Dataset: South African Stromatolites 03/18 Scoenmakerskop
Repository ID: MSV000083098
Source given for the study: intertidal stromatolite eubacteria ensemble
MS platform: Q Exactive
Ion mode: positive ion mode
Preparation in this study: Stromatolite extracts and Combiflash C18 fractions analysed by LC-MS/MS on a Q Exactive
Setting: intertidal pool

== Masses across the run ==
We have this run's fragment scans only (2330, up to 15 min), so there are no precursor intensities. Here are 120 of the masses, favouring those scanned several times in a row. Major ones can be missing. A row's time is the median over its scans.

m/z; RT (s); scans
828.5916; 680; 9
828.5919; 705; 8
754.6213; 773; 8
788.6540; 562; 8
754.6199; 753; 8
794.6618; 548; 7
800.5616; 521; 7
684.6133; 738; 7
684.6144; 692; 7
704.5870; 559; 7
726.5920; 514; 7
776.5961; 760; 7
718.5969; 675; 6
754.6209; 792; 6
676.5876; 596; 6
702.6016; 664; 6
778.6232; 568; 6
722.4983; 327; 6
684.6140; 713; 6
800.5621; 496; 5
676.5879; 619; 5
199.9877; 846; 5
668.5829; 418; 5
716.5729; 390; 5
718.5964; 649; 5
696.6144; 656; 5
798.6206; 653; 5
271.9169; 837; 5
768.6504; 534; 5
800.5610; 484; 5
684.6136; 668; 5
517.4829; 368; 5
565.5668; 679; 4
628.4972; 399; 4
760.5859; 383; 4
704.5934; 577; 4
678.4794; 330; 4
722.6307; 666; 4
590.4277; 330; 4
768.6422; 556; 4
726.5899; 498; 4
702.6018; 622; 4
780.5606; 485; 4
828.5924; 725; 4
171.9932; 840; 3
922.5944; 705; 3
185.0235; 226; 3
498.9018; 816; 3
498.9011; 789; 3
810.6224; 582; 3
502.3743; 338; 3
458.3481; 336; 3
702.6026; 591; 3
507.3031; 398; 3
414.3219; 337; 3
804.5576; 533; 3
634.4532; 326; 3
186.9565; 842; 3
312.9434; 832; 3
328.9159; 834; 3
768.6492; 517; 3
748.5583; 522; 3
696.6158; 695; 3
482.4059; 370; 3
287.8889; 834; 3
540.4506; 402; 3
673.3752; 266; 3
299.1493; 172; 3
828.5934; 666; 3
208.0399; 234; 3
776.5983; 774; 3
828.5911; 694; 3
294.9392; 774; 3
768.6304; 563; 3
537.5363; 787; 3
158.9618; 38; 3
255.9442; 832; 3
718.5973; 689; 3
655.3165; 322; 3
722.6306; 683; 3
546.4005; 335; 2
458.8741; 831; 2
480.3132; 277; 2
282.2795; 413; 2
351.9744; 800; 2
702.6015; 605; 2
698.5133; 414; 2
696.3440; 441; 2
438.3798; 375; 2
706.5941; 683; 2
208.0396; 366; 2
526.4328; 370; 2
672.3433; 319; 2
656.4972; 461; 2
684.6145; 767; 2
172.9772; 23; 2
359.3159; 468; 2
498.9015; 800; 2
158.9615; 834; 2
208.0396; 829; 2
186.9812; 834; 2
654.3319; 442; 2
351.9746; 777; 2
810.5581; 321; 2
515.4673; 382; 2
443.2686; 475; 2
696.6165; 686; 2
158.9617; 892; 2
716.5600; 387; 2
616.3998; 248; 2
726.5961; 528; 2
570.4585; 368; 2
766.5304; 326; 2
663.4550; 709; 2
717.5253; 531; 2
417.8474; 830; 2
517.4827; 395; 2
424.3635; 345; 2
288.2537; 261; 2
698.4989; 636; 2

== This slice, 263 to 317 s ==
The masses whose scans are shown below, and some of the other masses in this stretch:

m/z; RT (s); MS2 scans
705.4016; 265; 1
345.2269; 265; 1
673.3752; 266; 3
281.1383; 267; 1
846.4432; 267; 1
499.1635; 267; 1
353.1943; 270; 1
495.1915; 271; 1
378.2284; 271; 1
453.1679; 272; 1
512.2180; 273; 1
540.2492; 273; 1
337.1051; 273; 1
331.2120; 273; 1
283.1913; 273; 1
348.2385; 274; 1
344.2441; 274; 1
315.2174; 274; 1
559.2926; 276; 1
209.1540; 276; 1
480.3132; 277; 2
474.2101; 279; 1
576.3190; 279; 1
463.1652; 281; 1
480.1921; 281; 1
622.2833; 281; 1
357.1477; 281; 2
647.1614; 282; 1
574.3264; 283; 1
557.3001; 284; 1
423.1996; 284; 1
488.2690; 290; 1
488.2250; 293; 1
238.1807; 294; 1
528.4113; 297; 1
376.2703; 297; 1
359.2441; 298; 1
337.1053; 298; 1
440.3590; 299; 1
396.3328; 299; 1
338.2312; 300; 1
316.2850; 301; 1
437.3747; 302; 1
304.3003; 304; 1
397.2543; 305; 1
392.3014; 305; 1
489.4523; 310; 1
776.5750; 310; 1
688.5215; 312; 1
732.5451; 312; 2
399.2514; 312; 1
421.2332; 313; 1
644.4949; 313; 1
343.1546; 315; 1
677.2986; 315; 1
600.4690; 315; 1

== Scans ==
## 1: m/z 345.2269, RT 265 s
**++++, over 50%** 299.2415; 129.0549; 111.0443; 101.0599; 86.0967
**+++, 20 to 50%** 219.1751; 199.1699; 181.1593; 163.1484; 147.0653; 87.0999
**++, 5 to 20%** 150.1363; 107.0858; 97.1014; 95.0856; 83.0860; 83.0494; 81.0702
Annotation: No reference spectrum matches. No confident formula. Precursor loses C6H10O4 to 199.1699. Low-mass fragments fit 163.1484 C12H19+, 129.0549 C6H9O3+, 111.0443 C6H7O2+, 107.0858 C8H11+, 101.0599 C5H9O2+, 97.1014 C7H13+, 95.0856 C7H11+, 86.0967 C5H12N+, 83.0860 C6H11+, 83.0494 C5H7O+, 81.0702 C6H9+.

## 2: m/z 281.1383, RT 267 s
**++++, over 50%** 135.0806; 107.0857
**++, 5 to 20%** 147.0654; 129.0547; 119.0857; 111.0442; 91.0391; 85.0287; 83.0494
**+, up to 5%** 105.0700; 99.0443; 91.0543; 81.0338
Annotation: Ion formula C15H21O5+; adduct and structure open.
Peaks:
81.0338: C5H5O+
83.0494: C5H7O+
85.0287: C4H5O2+
91.0391: C3H7O3+
107.0857: C8H11+
111.0442: C6H7O2+
119.0857: C9H11+
129.0547: C6H9O3+
135.0806: C9H11O+
147.0654: C6H11O4+
Candidates for C15H22O6 [M+H-H2O]+, with the chance of each:
Cc1ccc(C2OC(CO)C(O)C(C(O)CO)O2)cc1C (0.09)
Cc1ccc(C2OCC(O)C(C(O)C(O)CO)O2)c(C)c1 (0.05)
something else (0.86)

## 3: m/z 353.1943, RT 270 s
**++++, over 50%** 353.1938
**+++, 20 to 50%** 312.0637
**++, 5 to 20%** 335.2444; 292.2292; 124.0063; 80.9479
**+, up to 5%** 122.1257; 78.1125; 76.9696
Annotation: Ion formula C17H30NaO6+; adduct and structure open. This ion alone may not settle the call.

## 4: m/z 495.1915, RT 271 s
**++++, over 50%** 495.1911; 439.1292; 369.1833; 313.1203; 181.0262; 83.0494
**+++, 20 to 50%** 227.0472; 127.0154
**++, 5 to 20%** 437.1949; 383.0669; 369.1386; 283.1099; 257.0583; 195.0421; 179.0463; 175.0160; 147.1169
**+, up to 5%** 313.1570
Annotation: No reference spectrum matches. Formula candidates: C21H37O9P2+ 0.83. If right, neutral C21H36O9P2, [M+H]+. Under C21H37O9P2+: assigned product ions: 439.1292 C17H29O9P2+, 383.0669 C13H21O9P2+, 369.1833 C19H30O5P+, 369.1386 C18H27O4P2+, 313.1570 C16H26O4P+, 313.1203 C15H22O5P+, 283.1099 C14H20O4P+, 257.0583 C11H14O5P+, 227.0472 C10H12O4P+, 195.0421 C6H12O5P+, 181.0262 C5H10O5P+, 179.0463 C6H12O4P+, 175.0160 C6H8O4P+, 147.1169 C11H15+, 127.0154 C2H8O4P+, 83.0494 C5H7O+. Precursor loses C4H8 to 439.1292.

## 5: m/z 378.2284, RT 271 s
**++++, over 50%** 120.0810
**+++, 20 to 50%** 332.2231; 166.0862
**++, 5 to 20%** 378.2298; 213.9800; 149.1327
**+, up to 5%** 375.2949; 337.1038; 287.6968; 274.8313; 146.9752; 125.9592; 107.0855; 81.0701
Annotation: Ion C21H32NO5+, likely [M+H]+ of C21H31NO5; structure open.
Peaks:
81.0701: C6H9+
107.0855: C8H11+
120.0810: C8H10N+
149.1327: C11H17+
166.0862: C9H12NO2+
332.2231: C20H30NO3+ (loss of CH2O2)
378.2298: C21H32NO5+ (precursor)

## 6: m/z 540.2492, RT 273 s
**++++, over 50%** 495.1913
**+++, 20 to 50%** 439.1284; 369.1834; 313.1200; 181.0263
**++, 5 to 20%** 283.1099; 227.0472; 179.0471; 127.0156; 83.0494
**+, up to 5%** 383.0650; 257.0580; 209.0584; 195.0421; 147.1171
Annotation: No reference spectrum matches. Formula candidates: C23H44NO9P2+ 0.24. Precursor loses C2H7N to 495.1913. Low-mass fragments fit 83.0494 C5H7O+.

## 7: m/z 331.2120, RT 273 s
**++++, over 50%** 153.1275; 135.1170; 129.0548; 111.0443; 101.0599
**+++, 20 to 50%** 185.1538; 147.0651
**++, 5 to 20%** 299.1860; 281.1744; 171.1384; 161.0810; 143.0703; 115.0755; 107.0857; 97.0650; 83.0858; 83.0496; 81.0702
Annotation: Ion formula C17H31O6+; adduct and structure open.
Peaks:
81.0702: C6H9+
83.0496: C5H7O+
83.0858: C6H11+
97.0650: C6H9O+
101.0599: C5H9O2+
107.0857: C8H11+
111.0443: C6H7O2+
115.0755: C6H11O2+
129.0548: C6H9O3+
135.1170: C10H15+
143.0703: C7H11O3+
147.0651: C6H11O4+
153.1275: C10H17O+
161.0810: C7H13O4+
171.1384: C10H19O2+
185.1538: C11H21O2+
281.1744: C16H25O4+
299.1860: C16H27O5+ (loss of CH4O)

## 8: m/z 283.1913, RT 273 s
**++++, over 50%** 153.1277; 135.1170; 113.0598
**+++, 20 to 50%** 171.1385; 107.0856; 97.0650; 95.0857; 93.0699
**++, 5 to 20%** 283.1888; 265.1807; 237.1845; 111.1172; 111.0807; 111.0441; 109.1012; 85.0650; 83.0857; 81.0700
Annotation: Ion formula C16H27O4+; adduct and structure open.
Peaks:
81.0700: C6H9+
83.0857: C6H11+
85.0650: C5H9O+
93.0699: C7H9+
95.0857: C7H11+
97.0650: C6H9O+
107.0856: C8H11+
109.1012: C8H13+
111.0441: C6H7O2+
111.0807: C7H11O+
111.1172: C8H15+
113.0598: C6H9O2+
135.1170: C10H15+
153.1277: C10H17O+
171.1385: C10H19O2+
237.1845: C15H25O2+ (loss of CH2O2)
265.1807: C16H25O3+ (loss of H2O)
283.1888: C16H27O4+ (precursor)

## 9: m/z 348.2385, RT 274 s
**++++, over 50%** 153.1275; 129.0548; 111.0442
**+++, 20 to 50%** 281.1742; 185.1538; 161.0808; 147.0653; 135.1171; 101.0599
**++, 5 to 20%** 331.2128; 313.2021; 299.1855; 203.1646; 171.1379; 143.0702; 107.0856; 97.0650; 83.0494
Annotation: Ion C17H34NO6+, likely [M+NH4]+ of C17H30O6; structure open. Class: Fatty Acyls.
Peaks:
83.0494: C5H7O+
97.0650: C6H9O+
101.0599: C5H9O2+
107.0856: C8H11+
111.0442: C6H7O2+
129.0548: C6H9O3+
135.1171: C10H15+
143.0702: C7H11O3+
147.0653: C6H11O4+
153.1275: C10H17O+
161.0808: C7H13O4+
171.1379: C10H19O2+
185.1538: C11H21O2+
203.1646: C11H23O3+
281.1742: C16H25O4+
299.1855: C16H27O5+
313.2021: C17H29O5+ (loss of H2O + NH3)
331.2128: C17H31O6+ (loss of NH3)

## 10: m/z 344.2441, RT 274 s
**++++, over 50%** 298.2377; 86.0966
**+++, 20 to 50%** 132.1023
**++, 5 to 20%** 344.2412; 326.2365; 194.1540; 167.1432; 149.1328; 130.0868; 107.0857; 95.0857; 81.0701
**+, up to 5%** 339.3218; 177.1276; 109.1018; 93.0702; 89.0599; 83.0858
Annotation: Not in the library, but it fragments like FA 12:2 amide of leucine offset by +34.0055 = +H2O2. 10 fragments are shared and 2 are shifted. So [M+H]+ of C18H33NO5. Suggests two hydroxyls across a double bond. The formula is firmer than the structure.
Peaks:
81.0701: C6H9+
83.0858: C6H11+
86.0966: C5H12N+
93.0702: C7H9+
95.0857: C7H11+
107.0857: C8H11+
109.1018: C8H13+
130.0868: C6H12NO2+
132.1023: C6H14NO2+
298.2377: C17H32NO3+ (loss of CH2O2)
344.2412: C18H34NO5+ (precursor)

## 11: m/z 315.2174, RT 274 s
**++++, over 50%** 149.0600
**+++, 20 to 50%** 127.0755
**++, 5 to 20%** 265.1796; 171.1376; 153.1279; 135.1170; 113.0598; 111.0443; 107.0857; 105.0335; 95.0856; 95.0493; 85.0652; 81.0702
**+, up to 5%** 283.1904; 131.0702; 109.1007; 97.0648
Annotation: Formula only (level 4): C17H30O5, [M+H]+.
Peaks:
81.0702: C6H9+
85.0652: C5H9O+
95.0493: C6H7O+
95.0856: C7H11+
97.0648: C6H9O+
105.0335: C7H5O+
107.0857: C8H11+
111.0443: C6H7O2+
113.0598: C6H9O2+
127.0755: C7H11O2+
135.1170: C10H15+
149.0600: C9H9O2+
153.1279: C10H17O+
171.1376: C10H19O2+
265.1796: C16H25O3+
283.1904: C16H27O4+ (loss of CH4O)

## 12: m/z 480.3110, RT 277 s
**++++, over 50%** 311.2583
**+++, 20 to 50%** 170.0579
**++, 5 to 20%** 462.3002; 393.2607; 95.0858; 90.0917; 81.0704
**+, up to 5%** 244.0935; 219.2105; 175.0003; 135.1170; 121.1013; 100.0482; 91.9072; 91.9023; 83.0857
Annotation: Ion C23H47NO7P+, likely [M+H]+ of C23H46NO7P; structure open. Class: Glycerophospholipids.
Peaks:
81.0704: C6H9+
83.0857: C6H11+
90.0917: C4H12NO+
95.0858: C7H11+
170.0579: C4H13NO4P+
311.2583: C19H35O3+
462.3002: C23H45NO6P+ (loss of H2O)
Candidates for C23H46NO7P [M+H]+, with the chance of each:
CCCCCCC=CCCCCCCCC(=O)OCC(O)COP(=O)(O)OCCN(C)C (in silico) (0.13)
something else (0.87)

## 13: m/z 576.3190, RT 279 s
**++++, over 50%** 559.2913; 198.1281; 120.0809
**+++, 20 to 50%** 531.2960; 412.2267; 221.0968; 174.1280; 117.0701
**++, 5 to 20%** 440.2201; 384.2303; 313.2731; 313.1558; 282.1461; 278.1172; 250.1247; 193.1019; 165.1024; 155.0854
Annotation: Tentative composition C32H42N5O5+.
Peaks:
117.0701: C9H9+
120.0809: C8H10N+
155.0854: C12H11+
165.1024: C9H13N2O+
174.1280: C12H16N+
193.1019: C15H13+
198.1281: C14H16N+
221.0968: C16H13O+
278.1172: C18H16NO2+
282.1461: C13H20N3O4+
313.1558: C18H21N2O3+
412.2267: C28H30NO2+
440.2201: C24H30N3O5+
531.2960: C31H39N4O4+ (loss of CH3NO)
559.2913: C32H39N4O5+ (loss of NH3)

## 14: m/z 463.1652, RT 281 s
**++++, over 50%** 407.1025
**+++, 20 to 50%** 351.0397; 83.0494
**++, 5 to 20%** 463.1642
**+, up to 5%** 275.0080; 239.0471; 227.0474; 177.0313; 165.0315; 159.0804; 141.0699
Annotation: Ion C20H33O8P2+, likely [M+H]+ of C20H32O8P2; structure open.
Peaks:
83.0494: C5H7O+
165.0315: C5H10O4P+
275.0080: C6H13O8P2+
351.0397: C12H17O8P2+
407.1025: C16H25O8P2+ (loss of C4H8)
463.1642: C20H33O8P2+ (precursor)
Candidates for C20H32O8P2 [M+H]+, with the chance of each:
COP1(=O)OCC2(CO1)COP(=O)(Oc1ccc(C(C)(C)C)cc1C(C)(C)C)OC2 (in silico) (0.16)
something else (0.84)

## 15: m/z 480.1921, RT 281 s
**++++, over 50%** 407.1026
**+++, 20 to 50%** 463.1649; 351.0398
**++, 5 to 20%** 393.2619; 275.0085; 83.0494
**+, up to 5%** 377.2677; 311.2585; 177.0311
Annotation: Appears at about the same time as scan 14, and the two masses fit one molecule, C20H32O8P2, as [M+H]+ there and [M+NH4]+ here. So this ion is probably C20H36NO8P2+.
Peaks:
83.0494: C5H7O+
275.0085: C6H13O8P2+
351.0398: C12H17O8P2+
407.1026: C16H25O8P2+ (loss of C4H11N)
463.1649: C20H33O8P2+ (loss of NH3)
Candidates for C20H32O8P2 [M+NH4]+, with the chance of each:
COP1(=O)OCC2(CO1)COP(=O)(Oc1ccc(C(C)(C)C)cc1C(C)(C)C)OC2 (in silico) (0.12)
something else (0.88)

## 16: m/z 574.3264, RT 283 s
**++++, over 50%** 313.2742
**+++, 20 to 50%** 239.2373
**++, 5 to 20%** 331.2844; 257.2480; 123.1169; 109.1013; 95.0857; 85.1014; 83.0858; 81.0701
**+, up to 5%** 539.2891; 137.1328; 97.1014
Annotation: Tentatively the lipid SQMG 16:0 (C25H48O11S, [M+NH4]+).
Peaks:
81.0701: C6H9+
83.0858: C6H11+
85.1014: C6H13+
95.0857: C7H11+
97.1014: C7H13+
109.1013: C8H13+
123.1169: C9H15+
239.2373: C16H31O+
257.2480: C16H33O2+
313.2742: C19H37O3+
331.2844: C19H39O4+

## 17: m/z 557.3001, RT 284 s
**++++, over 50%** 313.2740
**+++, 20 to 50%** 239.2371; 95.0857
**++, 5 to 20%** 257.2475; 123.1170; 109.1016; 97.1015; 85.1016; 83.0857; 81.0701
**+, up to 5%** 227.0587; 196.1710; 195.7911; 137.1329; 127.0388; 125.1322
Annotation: Appears at about the same time as scan 16, and the two masses fit one molecule, C25H48O11S, as [M+NH4]+ there and [M+H]+ here. So this ion is probably C25H49O11S+.
Peaks:
81.0701: C6H9+
83.0857: C6H11+
85.1016: C6H13+
95.0857: C7H11+
97.1015: C7H13+
109.1016: C8H13+
123.1170: C9H15+
239.2371: C16H31O+
257.2475: C16H33O2+
313.2740: C19H37O3+

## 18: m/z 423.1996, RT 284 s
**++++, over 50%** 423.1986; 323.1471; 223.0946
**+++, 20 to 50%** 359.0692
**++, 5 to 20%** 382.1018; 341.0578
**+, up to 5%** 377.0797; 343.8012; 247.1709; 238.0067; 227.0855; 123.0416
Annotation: Ion formula C20H32NaO8+; adduct and structure open.
Peaks:
123.0416: C5H8NaO2+
223.0946: C10H16NaO4+
323.1471: C15H24NaO6+
423.1986: C20H32NaO8+ (precursor)

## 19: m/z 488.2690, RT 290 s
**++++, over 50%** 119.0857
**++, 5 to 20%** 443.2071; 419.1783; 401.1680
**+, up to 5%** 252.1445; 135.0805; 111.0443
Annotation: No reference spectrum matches. Formula candidates: C20H42NO12+ 0.11. Low-mass fragments fit 119.0857 C9H11+.

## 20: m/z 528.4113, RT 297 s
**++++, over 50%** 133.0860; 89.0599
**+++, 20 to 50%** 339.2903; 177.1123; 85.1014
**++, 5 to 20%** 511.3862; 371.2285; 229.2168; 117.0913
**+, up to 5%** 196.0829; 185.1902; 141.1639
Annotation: Ion C26H58NO9+, likely [M+NH4]+ of C26H54O9; structure open. Class: Organooxygen compounds.
Peaks:
85.1014: C6H13+
89.0599: C4H9O2+
117.0913: C6H13O2+
133.0860: C6H13O3+
141.1639: C10H21+
177.1123: C8H17O4+
229.2168: C14H29O2+
371.2285: C16H35O9+
511.3862: C26H55O9+ (loss of NH3)
Candidates for C26H54O9 [M+NH4]+, with the chance of each:
CCCCCCCCCCOCCOCCOCCOCCOCCOCCOCCOCCO (0.47)
CC(C)CCCCCCCOCCOCCOCCOCCOCCOCCOCCOCCO (0.08)
CCCCCC(CCC)COCCOCCOCCOCCOCCOCCOCCOCCO (0.04)
something else (0.41)

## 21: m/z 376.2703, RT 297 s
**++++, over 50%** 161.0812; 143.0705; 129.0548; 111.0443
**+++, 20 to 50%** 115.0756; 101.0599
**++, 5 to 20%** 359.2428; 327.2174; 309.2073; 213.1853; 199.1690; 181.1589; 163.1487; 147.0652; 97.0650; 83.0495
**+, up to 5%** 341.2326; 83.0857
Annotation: Ion C19H38NO6+, likely [M+NH4]+ of C19H34O6; structure open.
Peaks:
83.0495: C5H7O+
83.0857: C6H11+
97.0650: C6H9O+
101.0599: C5H9O2+
111.0443: C6H7O2+
115.0756: C6H11O2+
129.0548: C6H9O3+
143.0705: C7H11O3+
147.0652: C6H11O4+
161.0812: C7H13O4+
163.1487: C12H19+
181.1589: C12H21O+
199.1690: C12H23O2+
213.1853: C13H25O2+
309.2073: C18H29O4+
327.2174: C18H31O5+
341.2326: C19H33O5+ (loss of H2O + NH3)
359.2428: C19H35O6+ (loss of NH3)

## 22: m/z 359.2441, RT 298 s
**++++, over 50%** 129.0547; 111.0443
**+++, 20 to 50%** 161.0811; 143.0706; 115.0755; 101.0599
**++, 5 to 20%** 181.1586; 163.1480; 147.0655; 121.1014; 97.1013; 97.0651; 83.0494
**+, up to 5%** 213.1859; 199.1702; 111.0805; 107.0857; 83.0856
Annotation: Comes out with scan 21, and the two masses fit one molecule, C19H34O6, as [M+NH4]+ there and [M+H]+ here. That would make the ion C19H35O6+.
Peaks:
83.0494: C5H7O+
97.0651: C6H9O+
97.1013: C7H13+
101.0599: C5H9O2+
111.0443: C6H7O2+
115.0755: C6H11O2+
121.1014: C9H13+
129.0547: C6H9O3+
143.0706: C7H11O3+
147.0655: C6H11O4+
161.0811: C7H13O4+
163.1480: C12H19+
181.1586: C12H21O+
199.1702: C12H23O2+
213.1859: C13H25O2+

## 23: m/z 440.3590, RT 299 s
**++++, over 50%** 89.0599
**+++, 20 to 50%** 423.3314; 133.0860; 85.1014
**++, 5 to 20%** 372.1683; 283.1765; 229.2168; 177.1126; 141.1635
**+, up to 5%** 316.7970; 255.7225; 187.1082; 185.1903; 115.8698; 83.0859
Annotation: Ion C22H50NO7+, likely [M+NH4]+ of C22H46O7; structure open. Class: Organooxygen compounds.
Peaks:
83.0859: C6H11+
85.1014: C6H13+
89.0599: C4H9O2+
133.0860: C6H13O3+
141.1635: C10H21+
177.1126: C8H17O4+
229.2168: C14H29O2+
283.1765: C12H27O7+
423.3314: C22H47O7+ (loss of NH3)
Candidates for C22H46O7 [M+NH4]+, with the chance of each:
CCCCCCCCCCOCCOCCOCCOCCOCCOCCO (0.45)
CC(C)CCCCCCCOCCOCCOCCOCCOCCOCCO (0.06)
something else (0.49)

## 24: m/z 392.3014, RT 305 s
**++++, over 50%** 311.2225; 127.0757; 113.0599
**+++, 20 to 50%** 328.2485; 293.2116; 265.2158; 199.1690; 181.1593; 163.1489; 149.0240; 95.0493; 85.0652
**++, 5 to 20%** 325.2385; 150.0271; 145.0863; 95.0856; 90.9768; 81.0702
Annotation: Ion formula C20H42NO6+; adduct and structure open.
Peaks:
81.0702: C6H9+
85.0652: C5H9O+
95.0493: C6H7O+
95.0856: C7H11+
113.0599: C6H9O2+
127.0757: C7H11O2+
145.0863: C7H13O3+
163.1489: C12H19+
181.1593: C12H21O+
199.1690: C12H23O2+
265.2158: C17H29O2+
293.2116: C18H29O3+
311.2225: C18H31O4+
325.2385: C19H33O4+
328.2485: C18H34NO4+

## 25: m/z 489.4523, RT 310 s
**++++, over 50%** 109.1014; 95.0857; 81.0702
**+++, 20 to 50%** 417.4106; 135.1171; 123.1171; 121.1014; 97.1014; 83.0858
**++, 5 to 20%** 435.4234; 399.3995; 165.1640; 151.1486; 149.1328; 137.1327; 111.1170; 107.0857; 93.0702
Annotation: Ion C29H61O5+, likely [M+H]+ of C29H60O5; structure open.
Peaks:
81.0702: C6H9+
83.0858: C6H11+
93.0702: C7H9+
95.0857: C7H11+
97.1014: C7H13+
107.0857: C8H11+
109.1014: C8H13+
111.1170: C8H15+
121.1014: C9H13+
123.1171: C9H15+
135.1171: C10H15+
137.1327: C10H17+
149.1328: C11H17+
151.1486: C11H19+
165.1640: C12H21+
399.3995: C29H51+
417.4106: C29H53O+

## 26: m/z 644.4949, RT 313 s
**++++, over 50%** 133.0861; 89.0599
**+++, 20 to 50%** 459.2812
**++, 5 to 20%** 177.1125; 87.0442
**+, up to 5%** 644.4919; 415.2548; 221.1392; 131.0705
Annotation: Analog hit: Polidocanol | CCCCCCCCCCCCOCCOCCOCCOCCOCCOCCOCCOCCOCCO | [M+NH4]+ | delta +44.0262 | +C2H4O. (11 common, 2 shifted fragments) Ion C32H70NO11+, neutral C32H66O11. The scaffold is a hypothesis.
Peaks:
87.0442: C4H7O2+
89.0599: C4H9O2+
131.0705: C6H11O3+
133.0861: C6H13O3+
177.1125: C8H17O4+
221.1392: C10H21O5+
415.2548: C18H39O10+
459.2812: C20H43O11+
644.4919: C32H70NO11+ (precursor)

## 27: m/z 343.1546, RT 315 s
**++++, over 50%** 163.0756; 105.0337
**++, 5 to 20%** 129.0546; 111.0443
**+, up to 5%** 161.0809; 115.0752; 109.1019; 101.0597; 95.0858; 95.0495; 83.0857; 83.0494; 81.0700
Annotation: [M+H]+ of C20H22O5; best candidate, uncertain: Di(propylene glycol) dibenzoate, CC(COCC(C)OC(=O)c1ccccc1)OC(=O)c1ccccc1. Class: Benzene and substituted derivatives.
Peaks:
101.0597: C5H9O2+
105.0337: C7H5O+
111.0443: C6H7O2+
129.0546: C6H9O3+
163.0756: C10H11O2+
Candidates for C20H22O5 [M+H]+, with the chance of each:
Di(propylene glycol) dibenzoate, CC(COCC(C)OC(=O)c1ccccc1)OC(=O)c1ccccc1 (0.51)
2-(2-benzoyloxypropoxy)propyl benzoate, CC(COC(=O)c1ccccc1)OCC(C)OC(=O)c1ccccc1 (0.22)
3-(3-benzoyloxypropoxy)propyl benzoate, O=C(OCCCOCCCOC(=O)c1ccccc1)c1ccccc1 (0.12)
2-(1-benzoyloxypropan-2-yloxy)propyl benzoate, CC(COC(=O)c1ccccc1)OC(C)COC(=O)c1ccccc1 (0.06)
something else (0.09)

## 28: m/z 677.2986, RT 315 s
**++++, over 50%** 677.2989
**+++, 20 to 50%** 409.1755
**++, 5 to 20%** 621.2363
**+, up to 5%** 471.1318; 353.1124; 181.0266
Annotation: Tentative composition C33H52NaO9P2+. This ion alone may not settle the call.
Peaks:
471.1318: C19H30NaO8P2+
621.2363: C29H44NaO9P2+ (loss of C4H8)
677.2989: C33H52NaO9P2+ (precursor)

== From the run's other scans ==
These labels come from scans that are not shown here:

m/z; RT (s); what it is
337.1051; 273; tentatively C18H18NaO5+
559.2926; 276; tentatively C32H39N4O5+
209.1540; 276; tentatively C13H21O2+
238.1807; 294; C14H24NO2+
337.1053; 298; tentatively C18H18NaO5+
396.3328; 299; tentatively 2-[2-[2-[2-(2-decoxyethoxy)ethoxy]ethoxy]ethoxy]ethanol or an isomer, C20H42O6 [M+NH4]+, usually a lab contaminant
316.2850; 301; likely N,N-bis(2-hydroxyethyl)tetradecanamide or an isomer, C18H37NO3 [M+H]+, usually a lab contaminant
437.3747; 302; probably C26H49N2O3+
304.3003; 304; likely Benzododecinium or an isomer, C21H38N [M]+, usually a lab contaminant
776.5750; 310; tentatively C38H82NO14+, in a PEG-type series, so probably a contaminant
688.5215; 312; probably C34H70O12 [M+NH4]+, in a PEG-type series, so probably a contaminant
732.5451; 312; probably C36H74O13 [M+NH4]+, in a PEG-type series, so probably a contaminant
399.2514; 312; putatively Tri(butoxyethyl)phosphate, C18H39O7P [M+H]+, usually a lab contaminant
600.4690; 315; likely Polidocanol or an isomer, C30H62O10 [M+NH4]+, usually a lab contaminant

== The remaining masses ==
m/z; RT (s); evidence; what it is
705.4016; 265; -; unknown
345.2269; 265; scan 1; unknown
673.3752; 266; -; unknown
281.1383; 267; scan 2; C15H21O5+
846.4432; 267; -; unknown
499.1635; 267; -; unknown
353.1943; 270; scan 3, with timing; probably [M+Na]+ of the molecule that gives 348.2385 (C17H30O6)
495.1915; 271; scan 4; unknown
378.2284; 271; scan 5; probably C21H31NO5 [M+H]+
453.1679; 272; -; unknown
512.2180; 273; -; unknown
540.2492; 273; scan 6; unknown
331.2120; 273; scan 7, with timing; probably [M+H]+ of the molecule that gives 348.2385 (C17H30O6)
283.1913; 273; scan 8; C16H27O4+
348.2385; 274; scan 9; probably C17H30O6 [M+NH4]+
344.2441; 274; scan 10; probably C18H33NO5 [M+H]+
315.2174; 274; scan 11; probably C17H30O5 [M+H]+
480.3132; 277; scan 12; probably C23H46NO7P [M+H]+
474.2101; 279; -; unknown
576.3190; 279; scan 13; tentatively C32H42N5O5+
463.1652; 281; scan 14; probably C20H32O8P2 [M+H]+
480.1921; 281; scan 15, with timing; probably [M+NH4]+ of the molecule that gives 463.1652 (C20H32O8P2)
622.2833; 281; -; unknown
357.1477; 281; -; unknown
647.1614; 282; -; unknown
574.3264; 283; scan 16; tentatively SQMG 16:0, C25H48O11S [M+NH4]+
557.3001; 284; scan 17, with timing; probably [M+H]+ of the molecule that gives 574.3264 (tentatively SQMG 16:0)
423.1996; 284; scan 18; C20H32NaO8+
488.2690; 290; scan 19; unknown
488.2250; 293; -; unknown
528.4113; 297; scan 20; probably C26H54O9 [M+NH4]+
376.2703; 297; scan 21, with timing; probably [M+NH4]+ of the molecule that gives 359.2441 (C19H34O6)
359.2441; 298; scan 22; probably C19H34O6 [M+H]+
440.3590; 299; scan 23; probably C22H46O7 [M+NH4]+
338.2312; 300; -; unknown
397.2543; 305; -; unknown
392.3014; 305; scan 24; C20H42NO6+
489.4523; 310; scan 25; probably C29H60O5 [M+H]+
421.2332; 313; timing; probably [M+Na]+ of the molecule that gives 399.2514 (putatively Tri(butoxyethyl)phosphate), usually a lab contaminant
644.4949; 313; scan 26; probably C32H66O11 [M+NH4]+, in a PEG-type series, so probably a contaminant
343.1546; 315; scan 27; tentatively Di(propylene glycol) dibenzoate, C20H22O5 [M+H]+, usually a lab contaminant
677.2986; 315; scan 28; tentatively C33H52NaO9P2+

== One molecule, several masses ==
- At 274 s, 3 masses probably come from one molecule, C17H30O6: 348.2385 [M+NH4]+, 331.2120 [M+H]+ and 353.1943 [M+Na]+.
- At 281 s, 2 masses probably come from one molecule, C20H32O8P2: 463.1652 [M+H]+ and 480.1921 [M+NH4]+.
- At 283 s, 2 masses probably come from one molecule, tentatively SQMG 16:0 (C25H48O11S): 574.3264 [M+NH4]+ and 557.3001 [M+H]+.
- At 298 s, 2 masses probably come from one molecule, C19H34O6: 359.2441 [M+H]+ and 376.2703 [M+NH4]+.
- At 312 s, 2 masses probably come from one molecule, putatively Tri(butoxyethyl)phosphate (C18H39O7P), usually a lab contaminant: 399.2514 [M+H]+ and 421.2332 [M+Na]+.